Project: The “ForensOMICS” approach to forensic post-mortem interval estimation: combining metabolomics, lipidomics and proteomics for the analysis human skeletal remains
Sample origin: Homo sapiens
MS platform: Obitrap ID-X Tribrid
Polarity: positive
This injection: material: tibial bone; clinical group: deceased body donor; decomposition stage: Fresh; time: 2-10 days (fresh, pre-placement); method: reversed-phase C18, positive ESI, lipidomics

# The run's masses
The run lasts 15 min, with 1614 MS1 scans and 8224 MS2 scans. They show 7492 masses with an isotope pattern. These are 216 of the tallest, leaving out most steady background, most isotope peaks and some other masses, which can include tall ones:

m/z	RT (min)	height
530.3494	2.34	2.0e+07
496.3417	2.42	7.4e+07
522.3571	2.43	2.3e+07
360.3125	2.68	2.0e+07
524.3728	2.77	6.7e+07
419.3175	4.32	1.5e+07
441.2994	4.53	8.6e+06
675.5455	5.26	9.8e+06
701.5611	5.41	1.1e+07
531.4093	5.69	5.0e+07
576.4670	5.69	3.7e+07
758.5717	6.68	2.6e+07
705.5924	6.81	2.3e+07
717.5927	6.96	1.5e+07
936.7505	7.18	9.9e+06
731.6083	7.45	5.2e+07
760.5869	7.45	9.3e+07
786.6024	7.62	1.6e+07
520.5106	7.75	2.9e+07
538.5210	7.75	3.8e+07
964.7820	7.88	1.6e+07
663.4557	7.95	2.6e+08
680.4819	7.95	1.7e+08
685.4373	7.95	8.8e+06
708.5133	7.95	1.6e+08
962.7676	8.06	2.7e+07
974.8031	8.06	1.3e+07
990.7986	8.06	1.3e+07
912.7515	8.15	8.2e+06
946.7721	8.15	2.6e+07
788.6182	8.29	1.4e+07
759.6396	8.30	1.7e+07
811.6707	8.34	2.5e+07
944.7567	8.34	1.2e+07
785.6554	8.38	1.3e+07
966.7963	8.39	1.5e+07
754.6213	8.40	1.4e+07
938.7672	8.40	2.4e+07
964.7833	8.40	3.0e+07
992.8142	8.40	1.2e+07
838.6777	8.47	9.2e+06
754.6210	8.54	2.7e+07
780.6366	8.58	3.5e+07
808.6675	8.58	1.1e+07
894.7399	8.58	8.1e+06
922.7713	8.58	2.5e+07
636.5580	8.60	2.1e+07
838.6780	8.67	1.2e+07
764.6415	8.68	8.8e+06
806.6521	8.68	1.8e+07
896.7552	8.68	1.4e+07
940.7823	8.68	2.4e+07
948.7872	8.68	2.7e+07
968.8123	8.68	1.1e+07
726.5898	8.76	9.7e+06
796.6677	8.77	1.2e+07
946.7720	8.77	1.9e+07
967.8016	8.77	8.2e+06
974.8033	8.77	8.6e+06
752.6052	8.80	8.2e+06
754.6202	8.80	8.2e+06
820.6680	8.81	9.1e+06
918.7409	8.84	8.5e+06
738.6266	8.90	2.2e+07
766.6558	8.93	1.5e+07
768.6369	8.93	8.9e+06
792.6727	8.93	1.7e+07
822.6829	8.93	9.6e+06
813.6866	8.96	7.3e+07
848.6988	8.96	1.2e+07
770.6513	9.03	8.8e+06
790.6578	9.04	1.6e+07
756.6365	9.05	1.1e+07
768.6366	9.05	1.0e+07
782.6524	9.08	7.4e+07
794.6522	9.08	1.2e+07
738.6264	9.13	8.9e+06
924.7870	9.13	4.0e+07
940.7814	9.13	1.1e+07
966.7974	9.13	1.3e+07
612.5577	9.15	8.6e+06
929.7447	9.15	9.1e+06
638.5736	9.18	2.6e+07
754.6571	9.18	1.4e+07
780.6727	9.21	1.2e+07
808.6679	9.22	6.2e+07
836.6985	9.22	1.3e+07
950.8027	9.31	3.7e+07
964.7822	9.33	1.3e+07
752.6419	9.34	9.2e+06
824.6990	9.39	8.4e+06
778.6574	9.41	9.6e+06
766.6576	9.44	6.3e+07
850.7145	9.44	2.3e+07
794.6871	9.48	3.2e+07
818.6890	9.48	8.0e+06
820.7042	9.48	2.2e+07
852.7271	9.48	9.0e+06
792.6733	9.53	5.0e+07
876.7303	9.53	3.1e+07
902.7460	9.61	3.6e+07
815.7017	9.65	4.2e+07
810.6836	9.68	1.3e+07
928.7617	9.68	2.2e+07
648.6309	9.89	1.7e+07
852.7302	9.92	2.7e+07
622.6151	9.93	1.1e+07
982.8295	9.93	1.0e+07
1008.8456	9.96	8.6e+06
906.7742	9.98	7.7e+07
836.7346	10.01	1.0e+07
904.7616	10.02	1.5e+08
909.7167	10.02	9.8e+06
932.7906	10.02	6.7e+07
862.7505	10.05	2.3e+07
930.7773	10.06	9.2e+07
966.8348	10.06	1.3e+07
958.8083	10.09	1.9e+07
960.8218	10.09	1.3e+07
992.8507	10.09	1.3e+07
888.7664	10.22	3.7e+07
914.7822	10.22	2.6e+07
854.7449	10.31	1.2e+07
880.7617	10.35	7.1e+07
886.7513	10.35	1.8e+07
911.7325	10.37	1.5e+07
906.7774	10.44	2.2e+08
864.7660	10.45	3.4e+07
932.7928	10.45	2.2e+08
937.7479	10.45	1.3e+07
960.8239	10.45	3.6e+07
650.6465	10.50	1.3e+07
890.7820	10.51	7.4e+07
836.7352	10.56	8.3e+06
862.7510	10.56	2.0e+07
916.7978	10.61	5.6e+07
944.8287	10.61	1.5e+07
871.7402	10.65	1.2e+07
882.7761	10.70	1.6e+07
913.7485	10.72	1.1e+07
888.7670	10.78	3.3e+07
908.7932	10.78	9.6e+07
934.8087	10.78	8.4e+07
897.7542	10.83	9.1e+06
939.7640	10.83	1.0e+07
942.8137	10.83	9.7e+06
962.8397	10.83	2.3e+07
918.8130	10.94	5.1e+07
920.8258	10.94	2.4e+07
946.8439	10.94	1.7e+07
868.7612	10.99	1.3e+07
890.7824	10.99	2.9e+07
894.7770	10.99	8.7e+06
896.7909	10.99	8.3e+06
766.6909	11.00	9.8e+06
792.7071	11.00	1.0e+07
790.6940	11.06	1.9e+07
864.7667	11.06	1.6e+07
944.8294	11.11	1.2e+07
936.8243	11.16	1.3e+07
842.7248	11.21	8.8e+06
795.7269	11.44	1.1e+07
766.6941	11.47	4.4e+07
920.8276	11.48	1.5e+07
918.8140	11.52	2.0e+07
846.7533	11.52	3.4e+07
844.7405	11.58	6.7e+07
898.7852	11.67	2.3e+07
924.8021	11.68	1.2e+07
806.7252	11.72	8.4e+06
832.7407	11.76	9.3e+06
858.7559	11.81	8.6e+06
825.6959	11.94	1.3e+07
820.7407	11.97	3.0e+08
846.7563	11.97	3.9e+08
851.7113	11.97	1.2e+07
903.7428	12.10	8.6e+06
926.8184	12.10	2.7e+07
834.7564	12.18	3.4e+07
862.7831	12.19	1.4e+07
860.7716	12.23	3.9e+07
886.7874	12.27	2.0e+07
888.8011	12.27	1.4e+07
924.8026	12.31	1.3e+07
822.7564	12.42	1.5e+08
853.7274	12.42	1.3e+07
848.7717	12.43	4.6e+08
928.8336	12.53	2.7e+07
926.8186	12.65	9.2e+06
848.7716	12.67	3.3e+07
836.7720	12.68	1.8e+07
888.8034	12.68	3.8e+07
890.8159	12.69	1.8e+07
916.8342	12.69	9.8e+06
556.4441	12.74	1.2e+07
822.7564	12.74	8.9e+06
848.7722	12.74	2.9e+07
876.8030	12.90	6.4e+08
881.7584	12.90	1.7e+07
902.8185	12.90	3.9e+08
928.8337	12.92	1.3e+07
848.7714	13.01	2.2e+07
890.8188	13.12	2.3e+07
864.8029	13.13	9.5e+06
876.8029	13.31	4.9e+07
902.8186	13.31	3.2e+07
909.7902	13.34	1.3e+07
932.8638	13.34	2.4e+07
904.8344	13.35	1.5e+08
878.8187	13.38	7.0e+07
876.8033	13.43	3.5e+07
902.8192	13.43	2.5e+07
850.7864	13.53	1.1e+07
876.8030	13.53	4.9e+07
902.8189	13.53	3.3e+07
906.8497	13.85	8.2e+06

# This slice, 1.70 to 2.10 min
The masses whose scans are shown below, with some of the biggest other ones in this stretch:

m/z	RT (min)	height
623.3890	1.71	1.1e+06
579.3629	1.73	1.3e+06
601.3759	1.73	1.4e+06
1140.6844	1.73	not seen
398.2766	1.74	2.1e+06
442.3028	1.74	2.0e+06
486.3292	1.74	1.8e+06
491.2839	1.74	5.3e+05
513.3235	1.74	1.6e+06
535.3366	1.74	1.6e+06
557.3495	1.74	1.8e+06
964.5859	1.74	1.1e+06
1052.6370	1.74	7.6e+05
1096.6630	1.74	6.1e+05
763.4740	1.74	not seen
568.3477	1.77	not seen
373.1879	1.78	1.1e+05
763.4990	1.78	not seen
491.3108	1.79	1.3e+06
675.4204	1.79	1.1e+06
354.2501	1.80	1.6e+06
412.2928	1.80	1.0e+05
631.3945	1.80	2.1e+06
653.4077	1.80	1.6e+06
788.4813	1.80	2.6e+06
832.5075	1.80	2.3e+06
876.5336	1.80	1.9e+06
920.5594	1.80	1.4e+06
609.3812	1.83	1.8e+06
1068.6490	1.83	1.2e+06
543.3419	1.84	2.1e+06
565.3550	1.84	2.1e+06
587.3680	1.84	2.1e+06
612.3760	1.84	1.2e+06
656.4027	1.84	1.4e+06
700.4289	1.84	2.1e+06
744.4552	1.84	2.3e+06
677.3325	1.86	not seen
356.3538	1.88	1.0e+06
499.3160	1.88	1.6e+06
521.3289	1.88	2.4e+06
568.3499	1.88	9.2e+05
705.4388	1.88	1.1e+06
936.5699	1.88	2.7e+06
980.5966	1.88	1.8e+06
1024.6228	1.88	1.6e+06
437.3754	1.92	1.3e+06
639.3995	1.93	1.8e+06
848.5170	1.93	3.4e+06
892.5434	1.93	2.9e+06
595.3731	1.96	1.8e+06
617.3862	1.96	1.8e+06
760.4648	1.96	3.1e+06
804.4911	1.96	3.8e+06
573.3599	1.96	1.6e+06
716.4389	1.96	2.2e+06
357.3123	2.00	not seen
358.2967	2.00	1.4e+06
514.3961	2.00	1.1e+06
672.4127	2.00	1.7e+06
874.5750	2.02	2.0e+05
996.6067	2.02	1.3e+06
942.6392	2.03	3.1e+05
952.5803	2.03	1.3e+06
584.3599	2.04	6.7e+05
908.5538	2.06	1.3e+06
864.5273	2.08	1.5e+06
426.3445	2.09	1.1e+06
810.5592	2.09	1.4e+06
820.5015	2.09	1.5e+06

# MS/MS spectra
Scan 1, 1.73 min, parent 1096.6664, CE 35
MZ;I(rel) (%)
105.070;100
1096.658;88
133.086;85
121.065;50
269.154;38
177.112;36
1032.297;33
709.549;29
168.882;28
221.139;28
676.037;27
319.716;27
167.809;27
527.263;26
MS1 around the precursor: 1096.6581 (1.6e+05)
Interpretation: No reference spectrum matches. No formula scored well. Small ions: 121.065 C8H9O+, 105.070 C8H9+.

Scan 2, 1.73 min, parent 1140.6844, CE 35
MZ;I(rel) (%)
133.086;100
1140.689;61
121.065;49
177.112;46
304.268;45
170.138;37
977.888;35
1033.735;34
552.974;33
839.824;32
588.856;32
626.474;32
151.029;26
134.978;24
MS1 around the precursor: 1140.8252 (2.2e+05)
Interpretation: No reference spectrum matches. No formula scored well. Small ions: 121.065 C8H9O+.

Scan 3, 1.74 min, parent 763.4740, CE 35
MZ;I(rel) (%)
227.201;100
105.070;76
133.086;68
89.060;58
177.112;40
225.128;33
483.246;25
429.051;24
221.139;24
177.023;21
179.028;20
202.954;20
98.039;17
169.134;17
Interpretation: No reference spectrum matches. No formula scored well. Small ions: 169.134 C9H17N2O+, 105.070 C8H9+, 89.060 C4H9O2+. Often a marker: 89.060 (polyethylene glycol unit); isomers are possible.

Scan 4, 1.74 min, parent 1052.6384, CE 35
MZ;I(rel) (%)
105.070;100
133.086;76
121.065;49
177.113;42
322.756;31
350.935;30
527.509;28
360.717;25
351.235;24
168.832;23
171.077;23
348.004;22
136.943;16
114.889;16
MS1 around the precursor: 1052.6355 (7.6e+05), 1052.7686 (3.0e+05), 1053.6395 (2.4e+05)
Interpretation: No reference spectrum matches. No formula scored well. Small ions: 171.077 C7H11N2O3+, 121.065 C8H9O+, 105.070 C8H9+.

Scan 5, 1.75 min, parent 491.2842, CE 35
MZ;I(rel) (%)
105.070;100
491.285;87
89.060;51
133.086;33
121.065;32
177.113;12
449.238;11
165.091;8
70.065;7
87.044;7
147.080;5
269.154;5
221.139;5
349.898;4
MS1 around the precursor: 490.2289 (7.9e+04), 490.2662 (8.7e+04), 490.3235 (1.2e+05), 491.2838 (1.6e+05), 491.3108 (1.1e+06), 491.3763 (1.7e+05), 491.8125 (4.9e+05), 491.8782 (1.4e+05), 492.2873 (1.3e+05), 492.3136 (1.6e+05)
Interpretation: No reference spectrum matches. No formula scored well. Small ions: 121.065 C8H9O+, 105.070 C8H9+, 89.060 C4H9O2+, 87.044 C4H7O2+, 70.065 C4H8N+. Often a marker: 89.060 (polyethylene glycol unit); isomers are possible. The spectrum may be mixed.

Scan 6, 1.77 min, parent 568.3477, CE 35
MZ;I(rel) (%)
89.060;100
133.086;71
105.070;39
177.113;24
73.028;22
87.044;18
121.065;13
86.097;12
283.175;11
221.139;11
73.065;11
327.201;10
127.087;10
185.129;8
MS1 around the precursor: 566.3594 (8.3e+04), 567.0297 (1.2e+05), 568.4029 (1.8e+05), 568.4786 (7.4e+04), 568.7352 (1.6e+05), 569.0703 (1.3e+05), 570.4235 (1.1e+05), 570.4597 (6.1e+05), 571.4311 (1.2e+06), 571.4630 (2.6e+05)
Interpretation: Likely formula C30H46O9 ([M+NH4]+, ion C30H50NO9+).
Peaks: 73.028 = C3H5O2+; 73.065 = C4H9O+; 87.044 = C4H7O2+; 89.060 = C4H9O2+; 105.070 = C8H9+; 121.065 = C8H9O+; 177.113 = C8H17O4+; 221.139 = C10H21O5+; 283.175 = C12H27O7+; 327.201 = C14H31O8+
Structure candidates for C30H46O9 [M+NH4]+, most likely first: CC(c1ccccc1)c1ccc(OCCOCCOCCOCCOCCOCCOCCOCCO)cc1 (in silico) 0.17; not listed 0.83

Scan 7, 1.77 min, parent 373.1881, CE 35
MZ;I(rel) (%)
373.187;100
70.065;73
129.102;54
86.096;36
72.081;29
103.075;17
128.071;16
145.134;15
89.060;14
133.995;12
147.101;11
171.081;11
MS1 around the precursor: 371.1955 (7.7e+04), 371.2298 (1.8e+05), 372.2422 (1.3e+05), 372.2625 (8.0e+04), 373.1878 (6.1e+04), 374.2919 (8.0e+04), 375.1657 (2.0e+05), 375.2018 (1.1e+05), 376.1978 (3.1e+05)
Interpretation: Ion formula probably C19H25N4O4+. This scan alone may not settle the call.
Peaks: 70.065 = C4H8N+; 72.081 = C4H10N+; 86.096 = C5H12N+; 103.075 = C5H11O2+; 128.071 = C6H10NO2+; 129.102 = C6H13N2O+; 145.134 = C7H17N2O+; 147.101 = C7H15O3+; 171.081 = C12H11O+; 373.187 = precursor

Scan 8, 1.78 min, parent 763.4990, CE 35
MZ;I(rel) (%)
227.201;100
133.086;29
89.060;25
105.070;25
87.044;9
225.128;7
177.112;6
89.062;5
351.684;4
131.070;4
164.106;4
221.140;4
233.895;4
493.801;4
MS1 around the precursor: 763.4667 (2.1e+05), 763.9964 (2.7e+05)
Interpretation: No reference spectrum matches. No formula scored well. Small ions: 105.070 C8H9+, 89.060 C4H9O2+, 87.044 C4H7O2+. Often a marker: 89.060 (polyethylene glycol unit); isomers are possible.

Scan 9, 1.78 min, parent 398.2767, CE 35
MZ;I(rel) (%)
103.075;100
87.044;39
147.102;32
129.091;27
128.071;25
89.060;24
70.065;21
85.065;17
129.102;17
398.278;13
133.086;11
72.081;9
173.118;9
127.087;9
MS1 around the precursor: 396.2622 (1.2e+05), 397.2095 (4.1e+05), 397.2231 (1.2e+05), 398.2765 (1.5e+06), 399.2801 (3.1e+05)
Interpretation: The ion is C18H40NO8+. Likely class: Organooxygen compounds.
Peaks: 85.065 = C5H9O+; 87.044 = C4H7O2+; 89.060 = C4H9O2+; 103.075 = C5H11O2+; 129.091 = C7H13O2+; 147.102 = C7H15O3+; 173.118 = C9H17O3+; 398.278 = precursor

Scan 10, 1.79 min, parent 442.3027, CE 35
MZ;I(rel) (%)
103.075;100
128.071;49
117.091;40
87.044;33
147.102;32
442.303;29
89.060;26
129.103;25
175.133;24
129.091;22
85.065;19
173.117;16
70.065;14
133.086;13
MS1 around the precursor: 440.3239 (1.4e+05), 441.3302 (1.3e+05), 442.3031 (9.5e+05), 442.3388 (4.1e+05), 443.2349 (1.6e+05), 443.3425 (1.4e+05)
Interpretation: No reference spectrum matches. Ranked ion formulas (unconfirmed): C20H44NO9+ 0.51. Under C20H44NO9+: assigned ions: 175.133 C9H19O3+, 173.117 C9H17O3+, 147.102 C7H15O3+, 129.091 C7H13O2+, 117.091 C6H13O2+, 103.075 C5H11O2+, 89.060 C4H9O2+, 87.044 C4H7O2+, 85.065 C5H9O+.

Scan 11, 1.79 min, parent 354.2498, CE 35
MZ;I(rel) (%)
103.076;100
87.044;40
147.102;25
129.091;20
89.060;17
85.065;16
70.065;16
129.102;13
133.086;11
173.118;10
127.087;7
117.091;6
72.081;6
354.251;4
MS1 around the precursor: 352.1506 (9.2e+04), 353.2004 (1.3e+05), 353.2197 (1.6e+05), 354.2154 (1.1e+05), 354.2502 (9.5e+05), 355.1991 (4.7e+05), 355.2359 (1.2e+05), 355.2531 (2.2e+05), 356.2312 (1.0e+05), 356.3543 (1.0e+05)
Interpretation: Likely formula C16H32O7 ([M+NH4]+, ion C16H36NO7+). This scan alone may not settle the call.
Peaks: 85.065 = C5H9O+; 87.044 = C4H7O2+; 89.060 = C4H9O2+; 103.076 = C5H11O2+; 117.091 = C6H13O2+; 129.091 = C7H13O2+; 147.102 = C7H15O3+; 173.118 = C9H17O3+; 354.251 = precursor

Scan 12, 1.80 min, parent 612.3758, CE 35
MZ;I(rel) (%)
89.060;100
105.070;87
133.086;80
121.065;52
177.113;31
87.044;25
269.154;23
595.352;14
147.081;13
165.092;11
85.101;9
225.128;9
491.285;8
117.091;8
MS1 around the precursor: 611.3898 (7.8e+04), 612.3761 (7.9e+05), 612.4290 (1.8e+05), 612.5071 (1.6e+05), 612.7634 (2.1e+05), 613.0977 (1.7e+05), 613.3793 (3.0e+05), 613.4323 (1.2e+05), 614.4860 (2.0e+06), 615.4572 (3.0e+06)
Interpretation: Likely formula C32H50O10 ([M+NH4]+, ion C32H54NO10+).
Peaks: 85.101 = C6H13+; 87.044 = C4H7O2+; 89.060 = C4H9O2+; 105.070 = C8H9+; 117.091 = C6H13O2+; 121.065 = C8H9O+; 147.081 = C10H11O+; 165.092 = C10H13O2+; 177.113 = C8H17O4+; 225.128 = C16H17O+; 269.154 = C18H21O2+; 491.285 = C24H43O10+
Structure candidates for C32H50O10 [M+NH4]+, most likely first: CC(c1ccccc1)c1ccc(OCCOCCOCCOCCOCCOCCOCCOCCOCCO)cc1 (in silico) 0.09; OCCOCCOCCOCCOCCOCCOCCOCCOCCOc1ccccc1CCc1ccccc1 (in silico) 0.03; not listed 0.88

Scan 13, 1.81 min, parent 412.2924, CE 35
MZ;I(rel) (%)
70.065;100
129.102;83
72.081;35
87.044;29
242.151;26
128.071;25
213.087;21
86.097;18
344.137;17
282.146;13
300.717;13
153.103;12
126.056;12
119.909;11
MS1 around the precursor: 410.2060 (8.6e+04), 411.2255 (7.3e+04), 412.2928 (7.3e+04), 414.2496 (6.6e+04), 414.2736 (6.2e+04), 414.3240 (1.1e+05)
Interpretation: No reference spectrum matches. Ranked ion formulas (unconfirmed): C20H38N5O4+ 0.29. Small ions: 129.102 C6H13N2O+, 128.071 C6H10NO2+, 126.056 C6H8NO2+, 87.044 C4H7O2+, 86.097 C5H12N+, 72.081 C4H10N+, 70.065 C4H8N+. Often a marker: 86.097 (leucine or isoleucine immonium), 70.065 (proline immonium); isomers are possible.

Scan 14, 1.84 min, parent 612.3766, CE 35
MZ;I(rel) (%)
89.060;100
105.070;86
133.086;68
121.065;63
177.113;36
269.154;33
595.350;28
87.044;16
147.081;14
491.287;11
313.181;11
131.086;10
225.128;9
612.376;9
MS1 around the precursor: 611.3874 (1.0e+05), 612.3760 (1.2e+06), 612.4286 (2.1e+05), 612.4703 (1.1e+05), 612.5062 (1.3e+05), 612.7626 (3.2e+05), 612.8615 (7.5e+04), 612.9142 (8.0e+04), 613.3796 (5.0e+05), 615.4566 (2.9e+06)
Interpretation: Likely formula C32H50O10 ([M+NH4]+, ion C32H54NO10+).
Peaks: 87.044 = C4H7O2+; 89.060 = C4H9O2+; 105.070 = C8H9+; 121.065 = C8H9O+; 131.086 = C10H11+; 147.081 = C10H11O+; 177.113 = C8H17O4+; 225.128 = C16H17O+; 269.154 = C18H21O2+; 313.181 = C20H25O3+; 491.287 = C24H43O10+; 595.350 = C32H51O10+; 612.376 = precursor
Structure candidates for C32H50O10 [M+NH4]+, most likely first: CC(c1ccccc1)c1ccc(OCCOCCOCCOCCOCCOCCOCCOCCOCCO)cc1 (in silico) 0.09; OCCOCCOCCOCCOCCOCCOCCOCCOCCOc1ccccc1CCc1ccccc1 (in silico) 0.03; not listed 0.88

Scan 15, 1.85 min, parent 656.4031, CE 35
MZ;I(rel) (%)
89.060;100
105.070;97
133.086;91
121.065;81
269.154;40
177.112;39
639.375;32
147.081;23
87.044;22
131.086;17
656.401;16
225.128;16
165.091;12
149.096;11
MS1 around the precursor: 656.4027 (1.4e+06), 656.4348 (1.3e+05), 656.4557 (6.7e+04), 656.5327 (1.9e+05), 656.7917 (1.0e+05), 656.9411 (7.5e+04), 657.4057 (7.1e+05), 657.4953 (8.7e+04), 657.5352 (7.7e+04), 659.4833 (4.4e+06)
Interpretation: Likely formula C34H54O11 ([M+NH4]+, ion C34H58NO11+).
Peaks: 87.044 = C4H7O2+; 89.060 = C4H9O2+; 105.070 = C8H9+; 121.065 = C8H9O+; 131.086 = C10H11+; 147.081 = C10H11O+; 149.096 = C10H13O+; 165.091 = C10H13O2+; 177.112 = C8H17O4+; 225.128 = C16H17O+; 269.154 = C18H21O2+; 639.375 = C34H55O11+; 656.401 = precursor
Structure candidates for C34H54O11 [M+NH4]+, most likely first: CC(c1ccccc1)c1ccc(OCCOCCOCCOCCOCCOCCOCCOCCOCCOCCO)cc1 (in silico) 0.08; CC(c1ccccc1)c1ccccc1OCCOCCOCCOCCOCCOCCOCCOCCOCCOCCO (in silico) 0.03; not listed 0.89

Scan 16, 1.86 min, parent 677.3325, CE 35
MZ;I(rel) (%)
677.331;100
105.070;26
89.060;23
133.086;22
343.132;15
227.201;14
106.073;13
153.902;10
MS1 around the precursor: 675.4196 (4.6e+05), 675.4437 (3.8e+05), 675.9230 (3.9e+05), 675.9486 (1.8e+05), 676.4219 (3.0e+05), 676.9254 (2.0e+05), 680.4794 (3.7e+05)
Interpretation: Likely formula C34H54O11 ([M+K]+, ion C34H54KO11+). Another ion of the same compound would help confirm this.
Peaks: 89.060 = C4H9O2+; 105.070 = C8H9+; 227.201 = C14H27O2+; 677.331 = precursor

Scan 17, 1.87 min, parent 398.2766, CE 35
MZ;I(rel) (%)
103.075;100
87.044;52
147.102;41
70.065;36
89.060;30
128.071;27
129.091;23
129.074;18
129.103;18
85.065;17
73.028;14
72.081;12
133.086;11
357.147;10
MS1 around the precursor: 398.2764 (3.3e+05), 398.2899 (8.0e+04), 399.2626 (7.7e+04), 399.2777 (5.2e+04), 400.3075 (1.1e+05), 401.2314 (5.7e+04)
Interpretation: The ion is C18H40NO8+.
Peaks: 73.028 = C3H5O2+; 85.065 = C5H9O+; 87.044 = C4H7O2+; 89.060 = C4H9O2+; 103.075 = C5H11O2+; 129.091 = C7H13O2+; 147.102 = C7H15O3+

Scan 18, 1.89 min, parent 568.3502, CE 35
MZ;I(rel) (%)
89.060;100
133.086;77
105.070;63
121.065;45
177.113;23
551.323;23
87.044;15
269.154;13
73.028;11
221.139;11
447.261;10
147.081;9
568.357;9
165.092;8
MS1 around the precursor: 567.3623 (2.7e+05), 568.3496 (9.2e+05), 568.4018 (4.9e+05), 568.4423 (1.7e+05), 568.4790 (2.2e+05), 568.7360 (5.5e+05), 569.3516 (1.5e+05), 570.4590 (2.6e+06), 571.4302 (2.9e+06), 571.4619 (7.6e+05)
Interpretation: Likely formula C30H46O9 ([M+NH4]+, ion C30H50NO9+).
Peaks: 73.028 = C3H5O2+; 87.044 = C4H7O2+; 89.060 = C4H9O2+; 105.070 = C8H9+; 121.065 = C8H9O+; 147.081 = C10H11O+; 165.092 = C10H13O2+; 177.113 = C8H17O4+; 221.139 = C10H21O5+; 269.154 = C18H21O2+; 447.261 = C22H39O9+; 551.323 = C30H47O9+
Structure candidates for C30H46O9 [M+NH4]+, most likely first: CC(c1ccccc1)c1ccc(OCCOCCOCCOCCOCCOCCOCCOCCO)cc1 (in silico) 0.17; not listed 0.83

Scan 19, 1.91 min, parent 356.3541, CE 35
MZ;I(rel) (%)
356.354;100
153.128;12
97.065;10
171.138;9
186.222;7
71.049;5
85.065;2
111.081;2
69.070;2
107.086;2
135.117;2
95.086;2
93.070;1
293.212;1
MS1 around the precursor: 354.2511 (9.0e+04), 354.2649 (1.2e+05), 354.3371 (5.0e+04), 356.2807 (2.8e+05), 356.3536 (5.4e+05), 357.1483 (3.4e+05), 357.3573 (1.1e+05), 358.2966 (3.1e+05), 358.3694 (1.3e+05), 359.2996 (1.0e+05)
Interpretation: Ion formula probably C22H46NO2+. Another ion of the same compound would help confirm this.
Peaks: 69.070 = C5H9+; 71.049 = C4H7O+; 85.065 = C5H9O+; 93.070 = C7H9+; 95.086 = C7H11+; 97.065 = C6H9O+; 107.086 = C8H11+; 111.081 = C7H11O+; 135.117 = C10H15+; 153.128 = C10H17O+; 171.138 = C10H19O2+; 186.222 = C12H28N+; 356.354 = precursor

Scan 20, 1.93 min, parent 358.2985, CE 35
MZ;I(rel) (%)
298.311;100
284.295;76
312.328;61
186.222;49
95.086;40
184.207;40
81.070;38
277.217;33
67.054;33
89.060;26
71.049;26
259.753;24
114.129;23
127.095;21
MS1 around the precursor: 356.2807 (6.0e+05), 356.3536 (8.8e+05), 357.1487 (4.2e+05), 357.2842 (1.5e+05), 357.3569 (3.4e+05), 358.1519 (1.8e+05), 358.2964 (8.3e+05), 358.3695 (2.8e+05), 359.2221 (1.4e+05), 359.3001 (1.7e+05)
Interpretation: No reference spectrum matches. No formula scored well. Small ions: 95.086 C7H11+, 89.060 C4H9O2+, 81.070 C6H9+, 71.049 C4H7O+, 67.054 C5H7+. Often a marker: 89.060 (polyethylene glycol unit); isomers are possible.

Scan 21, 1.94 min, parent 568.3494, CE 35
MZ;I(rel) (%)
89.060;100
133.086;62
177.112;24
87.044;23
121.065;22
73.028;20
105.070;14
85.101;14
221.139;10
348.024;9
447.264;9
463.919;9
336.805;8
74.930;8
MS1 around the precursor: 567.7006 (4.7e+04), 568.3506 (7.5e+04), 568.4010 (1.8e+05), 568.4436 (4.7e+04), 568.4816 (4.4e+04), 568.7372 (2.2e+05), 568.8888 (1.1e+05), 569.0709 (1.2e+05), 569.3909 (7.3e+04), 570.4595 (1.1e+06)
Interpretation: Likely formula C30H46O9 ([M+NH4]+, ion C30H50NO9+).
Peaks: 73.028 = C3H5O2+; 85.101 = C6H13+; 87.044 = C4H7O2+; 89.060 = C4H9O2+; 105.070 = C8H9+; 121.065 = C8H9O+; 177.112 = C8H17O4+; 221.139 = C10H21O5+
Structure candidates for C30H46O9 [M+NH4]+, most likely first: CC(c1ccccc1)c1ccc(OCCOCCOCCOCCOCCOCCOCCOCCO)cc1 (in silico) 0.17; not listed 0.83

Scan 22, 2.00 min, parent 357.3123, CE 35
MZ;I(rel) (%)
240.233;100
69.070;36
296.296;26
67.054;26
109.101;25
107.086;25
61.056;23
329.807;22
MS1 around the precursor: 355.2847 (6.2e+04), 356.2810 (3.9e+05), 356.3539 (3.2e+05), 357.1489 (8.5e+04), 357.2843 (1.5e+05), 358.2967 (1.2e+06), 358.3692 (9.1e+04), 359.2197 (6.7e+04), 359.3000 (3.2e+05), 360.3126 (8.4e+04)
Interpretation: Likely formula C20H40N2O3 ([M+H]+, ion C20H41N2O3+).
Peaks: 67.054 = C5H7+; 69.070 = C5H9+; 107.086 = C8H11+; 109.101 = C8H13+; 240.233 = C15H30NO+; 296.296 = C19H38NO+

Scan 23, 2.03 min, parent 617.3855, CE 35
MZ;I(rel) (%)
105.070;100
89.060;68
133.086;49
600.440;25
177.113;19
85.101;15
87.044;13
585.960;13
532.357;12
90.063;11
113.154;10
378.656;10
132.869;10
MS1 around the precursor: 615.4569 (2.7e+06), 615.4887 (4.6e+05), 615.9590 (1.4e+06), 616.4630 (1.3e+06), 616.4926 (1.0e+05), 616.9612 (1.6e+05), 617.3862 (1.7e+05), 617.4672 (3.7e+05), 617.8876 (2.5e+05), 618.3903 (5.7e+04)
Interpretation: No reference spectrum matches. No formula scored well. Small ions: 105.070 C8H9+, 89.060 C4H9O2+, 87.044 C4H7O2+, 85.101 C6H13+. Often a marker: 89.060 (polyethylene glycol unit); isomers are possible. The spectrum may be mixed.

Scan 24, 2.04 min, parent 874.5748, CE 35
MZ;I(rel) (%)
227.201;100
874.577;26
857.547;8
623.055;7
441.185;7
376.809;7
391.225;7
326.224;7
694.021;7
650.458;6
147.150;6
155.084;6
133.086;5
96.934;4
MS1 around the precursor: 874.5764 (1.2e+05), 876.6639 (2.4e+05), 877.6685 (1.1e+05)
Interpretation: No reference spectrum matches. No formula scored well. Small ions: 147.150 C7H19N2O+.

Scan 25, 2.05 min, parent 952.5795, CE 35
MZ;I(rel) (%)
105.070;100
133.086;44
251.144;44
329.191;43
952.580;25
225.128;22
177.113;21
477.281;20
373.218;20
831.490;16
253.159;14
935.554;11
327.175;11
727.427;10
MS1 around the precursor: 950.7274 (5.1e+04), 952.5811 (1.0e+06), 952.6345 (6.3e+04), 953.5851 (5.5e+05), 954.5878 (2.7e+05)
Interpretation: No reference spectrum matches. No formula scored well. Neutral losses: NH3 to 935.554. Small ions: 105.070 C8H9+.

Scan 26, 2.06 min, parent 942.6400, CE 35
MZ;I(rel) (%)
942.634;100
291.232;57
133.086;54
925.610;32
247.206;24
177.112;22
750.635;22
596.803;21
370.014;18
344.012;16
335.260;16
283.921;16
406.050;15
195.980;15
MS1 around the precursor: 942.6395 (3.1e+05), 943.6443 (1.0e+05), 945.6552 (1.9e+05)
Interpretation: Ion formula probably C47H92NO17+. This scan alone may not settle the call.
Peaks: 177.112 = C8H17O4+; 247.206 = C17H27O+; 291.232 = C19H31O2+; 335.260 = C24H33N+•; 750.635 = C46H86O7+•; 925.610 = C47H89O17+; 942.634 = precursor

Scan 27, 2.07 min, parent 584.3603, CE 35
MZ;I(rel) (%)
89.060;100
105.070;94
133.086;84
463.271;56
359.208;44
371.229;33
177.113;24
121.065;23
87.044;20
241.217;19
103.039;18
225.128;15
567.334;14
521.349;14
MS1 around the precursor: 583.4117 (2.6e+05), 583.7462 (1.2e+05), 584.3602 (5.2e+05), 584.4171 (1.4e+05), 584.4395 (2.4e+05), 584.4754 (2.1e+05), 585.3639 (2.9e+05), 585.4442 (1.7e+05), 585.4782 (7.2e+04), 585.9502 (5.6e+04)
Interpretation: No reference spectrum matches. Ranked ion formulas (unconfirmed): C34H50NO7+ 0.87. Under C34H50NO7+: fragment formulas: 567.334 C34H47O7+, 463.271 C26H39O7+, 359.208 C18H31O7+, 241.217 C15H29O2+, 225.128 C16H17O+, 121.065 C8H9O+, 105.070 C8H9+, 103.039 C4H7O3+, 87.044 C4H7O2+. The spectrum may be mixed.

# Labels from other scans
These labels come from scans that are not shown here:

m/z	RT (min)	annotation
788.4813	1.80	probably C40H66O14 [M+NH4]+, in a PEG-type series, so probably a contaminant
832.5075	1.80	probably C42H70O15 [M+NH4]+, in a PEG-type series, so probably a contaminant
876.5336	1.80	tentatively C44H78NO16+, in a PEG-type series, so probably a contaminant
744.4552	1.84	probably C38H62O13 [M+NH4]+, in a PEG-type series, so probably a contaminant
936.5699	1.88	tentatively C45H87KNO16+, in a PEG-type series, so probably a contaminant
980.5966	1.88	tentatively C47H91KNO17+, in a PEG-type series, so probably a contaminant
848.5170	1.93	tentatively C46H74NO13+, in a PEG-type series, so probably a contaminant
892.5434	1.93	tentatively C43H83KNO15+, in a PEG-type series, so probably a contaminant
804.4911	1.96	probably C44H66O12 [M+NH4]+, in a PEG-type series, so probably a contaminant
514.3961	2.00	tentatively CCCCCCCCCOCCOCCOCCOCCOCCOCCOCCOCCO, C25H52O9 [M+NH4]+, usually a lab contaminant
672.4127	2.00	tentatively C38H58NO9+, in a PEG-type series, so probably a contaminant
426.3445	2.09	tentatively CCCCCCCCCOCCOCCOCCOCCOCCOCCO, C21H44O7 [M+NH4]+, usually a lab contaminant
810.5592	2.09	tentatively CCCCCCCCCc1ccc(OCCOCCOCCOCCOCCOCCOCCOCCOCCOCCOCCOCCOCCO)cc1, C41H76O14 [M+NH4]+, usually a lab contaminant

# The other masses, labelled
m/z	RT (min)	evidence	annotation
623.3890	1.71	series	likely a PEG-type polymer or detergent, in a series with steps of C2H4O
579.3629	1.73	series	likely a PEG-type polymer or detergent, in a series with steps of C2H4O
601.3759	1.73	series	likely a PEG-type polymer or detergent, in a series with steps of C2H4O
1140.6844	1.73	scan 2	not assigned
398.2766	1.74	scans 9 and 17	C18H40NO8+, in a PEG-type series, so probably a contaminant
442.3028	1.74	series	likely a PEG-type polymer or detergent, in a series with steps of C2H4O
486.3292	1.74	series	likely a PEG-type polymer or detergent, in a series with steps of C2H4O
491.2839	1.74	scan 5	not assigned
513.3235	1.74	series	likely a PEG-type polymer or detergent, in a series with steps of C2H4O
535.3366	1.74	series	likely a PEG-type polymer or detergent, in a series with steps of C2H4O
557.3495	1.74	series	likely a PEG-type polymer or detergent, in a series with steps of C2H4O
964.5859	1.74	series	likely a PEG-type polymer or detergent, in a series with steps of C2H4O
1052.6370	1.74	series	likely a PEG-type polymer or detergent, in a series with steps of C2H4O
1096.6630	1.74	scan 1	not assigned
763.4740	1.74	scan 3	not assigned
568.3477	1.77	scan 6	probably C30H46O9 [M+NH4]+ (not in the survey scan, so doubtful)
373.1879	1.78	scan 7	tentatively C19H25N4O4+
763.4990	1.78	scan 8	not assigned
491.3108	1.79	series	likely a PEG-type polymer or detergent, in a series with steps of C2H4O
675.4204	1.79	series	likely a PEG-type polymer or detergent, in a series with steps of C2H4O
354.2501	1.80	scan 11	probably C16H32O7 [M+NH4]+, in a PEG-type series, so probably a contaminant
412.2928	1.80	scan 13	not assigned
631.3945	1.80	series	likely a PEG-type polymer or detergent, in a series with steps of C2H4O
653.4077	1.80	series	likely a PEG-type polymer or detergent, in a series with steps of C2H4O
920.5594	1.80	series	likely a PEG-type polymer or detergent, in a series with steps of C2H4O
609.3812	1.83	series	likely a PEG-type polymer or detergent, in a series with steps of C2H4O
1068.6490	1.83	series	likely a PEG-type polymer or detergent, in a series with steps of C2H4O
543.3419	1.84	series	likely a PEG-type polymer or detergent, in a series with steps of C2H4O
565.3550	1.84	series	likely a PEG-type polymer or detergent, in a series with steps of C2H4O
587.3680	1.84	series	likely a PEG-type polymer or detergent, in a series with steps of C2H4O
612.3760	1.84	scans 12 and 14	probably C32H50O10 [M+NH4]+, in a PEG-type series, so probably a contaminant
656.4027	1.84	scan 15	probably C34H54O11 [M+NH4]+, in a PEG-type series, so probably a contaminant
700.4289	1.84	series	likely a PEG-type polymer or detergent, in a series with steps of C2H4O
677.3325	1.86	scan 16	probably C34H54O11 [M+K]+ (not in the survey scan, so doubtful)
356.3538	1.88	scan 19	tentatively C22H46NO2+
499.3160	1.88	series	likely a PEG-type polymer or detergent, in a series with steps of C2H4O
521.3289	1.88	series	likely a PEG-type polymer or detergent, in a series with steps of C2H4O
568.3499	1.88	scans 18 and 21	probably C30H46O9 [M+NH4]+, in a PEG-type series, so probably a contaminant
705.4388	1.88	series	likely a PEG-type polymer or detergent, in a series with steps of C2H4O
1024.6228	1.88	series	likely a PEG-type polymer or detergent, in a series with steps of C2H4O
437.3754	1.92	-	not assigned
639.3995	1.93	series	likely a PEG-type polymer or detergent, in a series with steps of C2H4O
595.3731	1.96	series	likely a PEG-type polymer or detergent, in a series with steps of C2H4O
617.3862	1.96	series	likely a PEG-type polymer or detergent, in a series with steps of C2H4O
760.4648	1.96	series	likely a PEG-type polymer or detergent, in a series with steps of C2H4O
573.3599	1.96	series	likely a PEG-type polymer or detergent, in a series with steps of C2H4O
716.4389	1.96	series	likely a PEG-type polymer or detergent, in a series with steps of C2H4O
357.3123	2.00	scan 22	probably C20H40N2O3 [M+H]+ (not in the survey scan, so doubtful)
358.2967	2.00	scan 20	not assigned
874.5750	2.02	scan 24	not assigned
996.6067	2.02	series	likely a PEG-type polymer or detergent, in a series with steps of C2H4O
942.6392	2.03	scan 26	tentatively C47H92NO17+
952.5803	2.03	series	likely a PEG-type polymer or detergent, in a series with steps of C2H4O
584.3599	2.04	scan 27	not assigned
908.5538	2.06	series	likely a PEG-type polymer or detergent, in a series with steps of C2H4O
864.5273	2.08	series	likely a PEG-type polymer or detergent, in a series with steps of C2H4O
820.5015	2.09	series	likely a PEG-type polymer or detergent, in a series with steps of C2H4O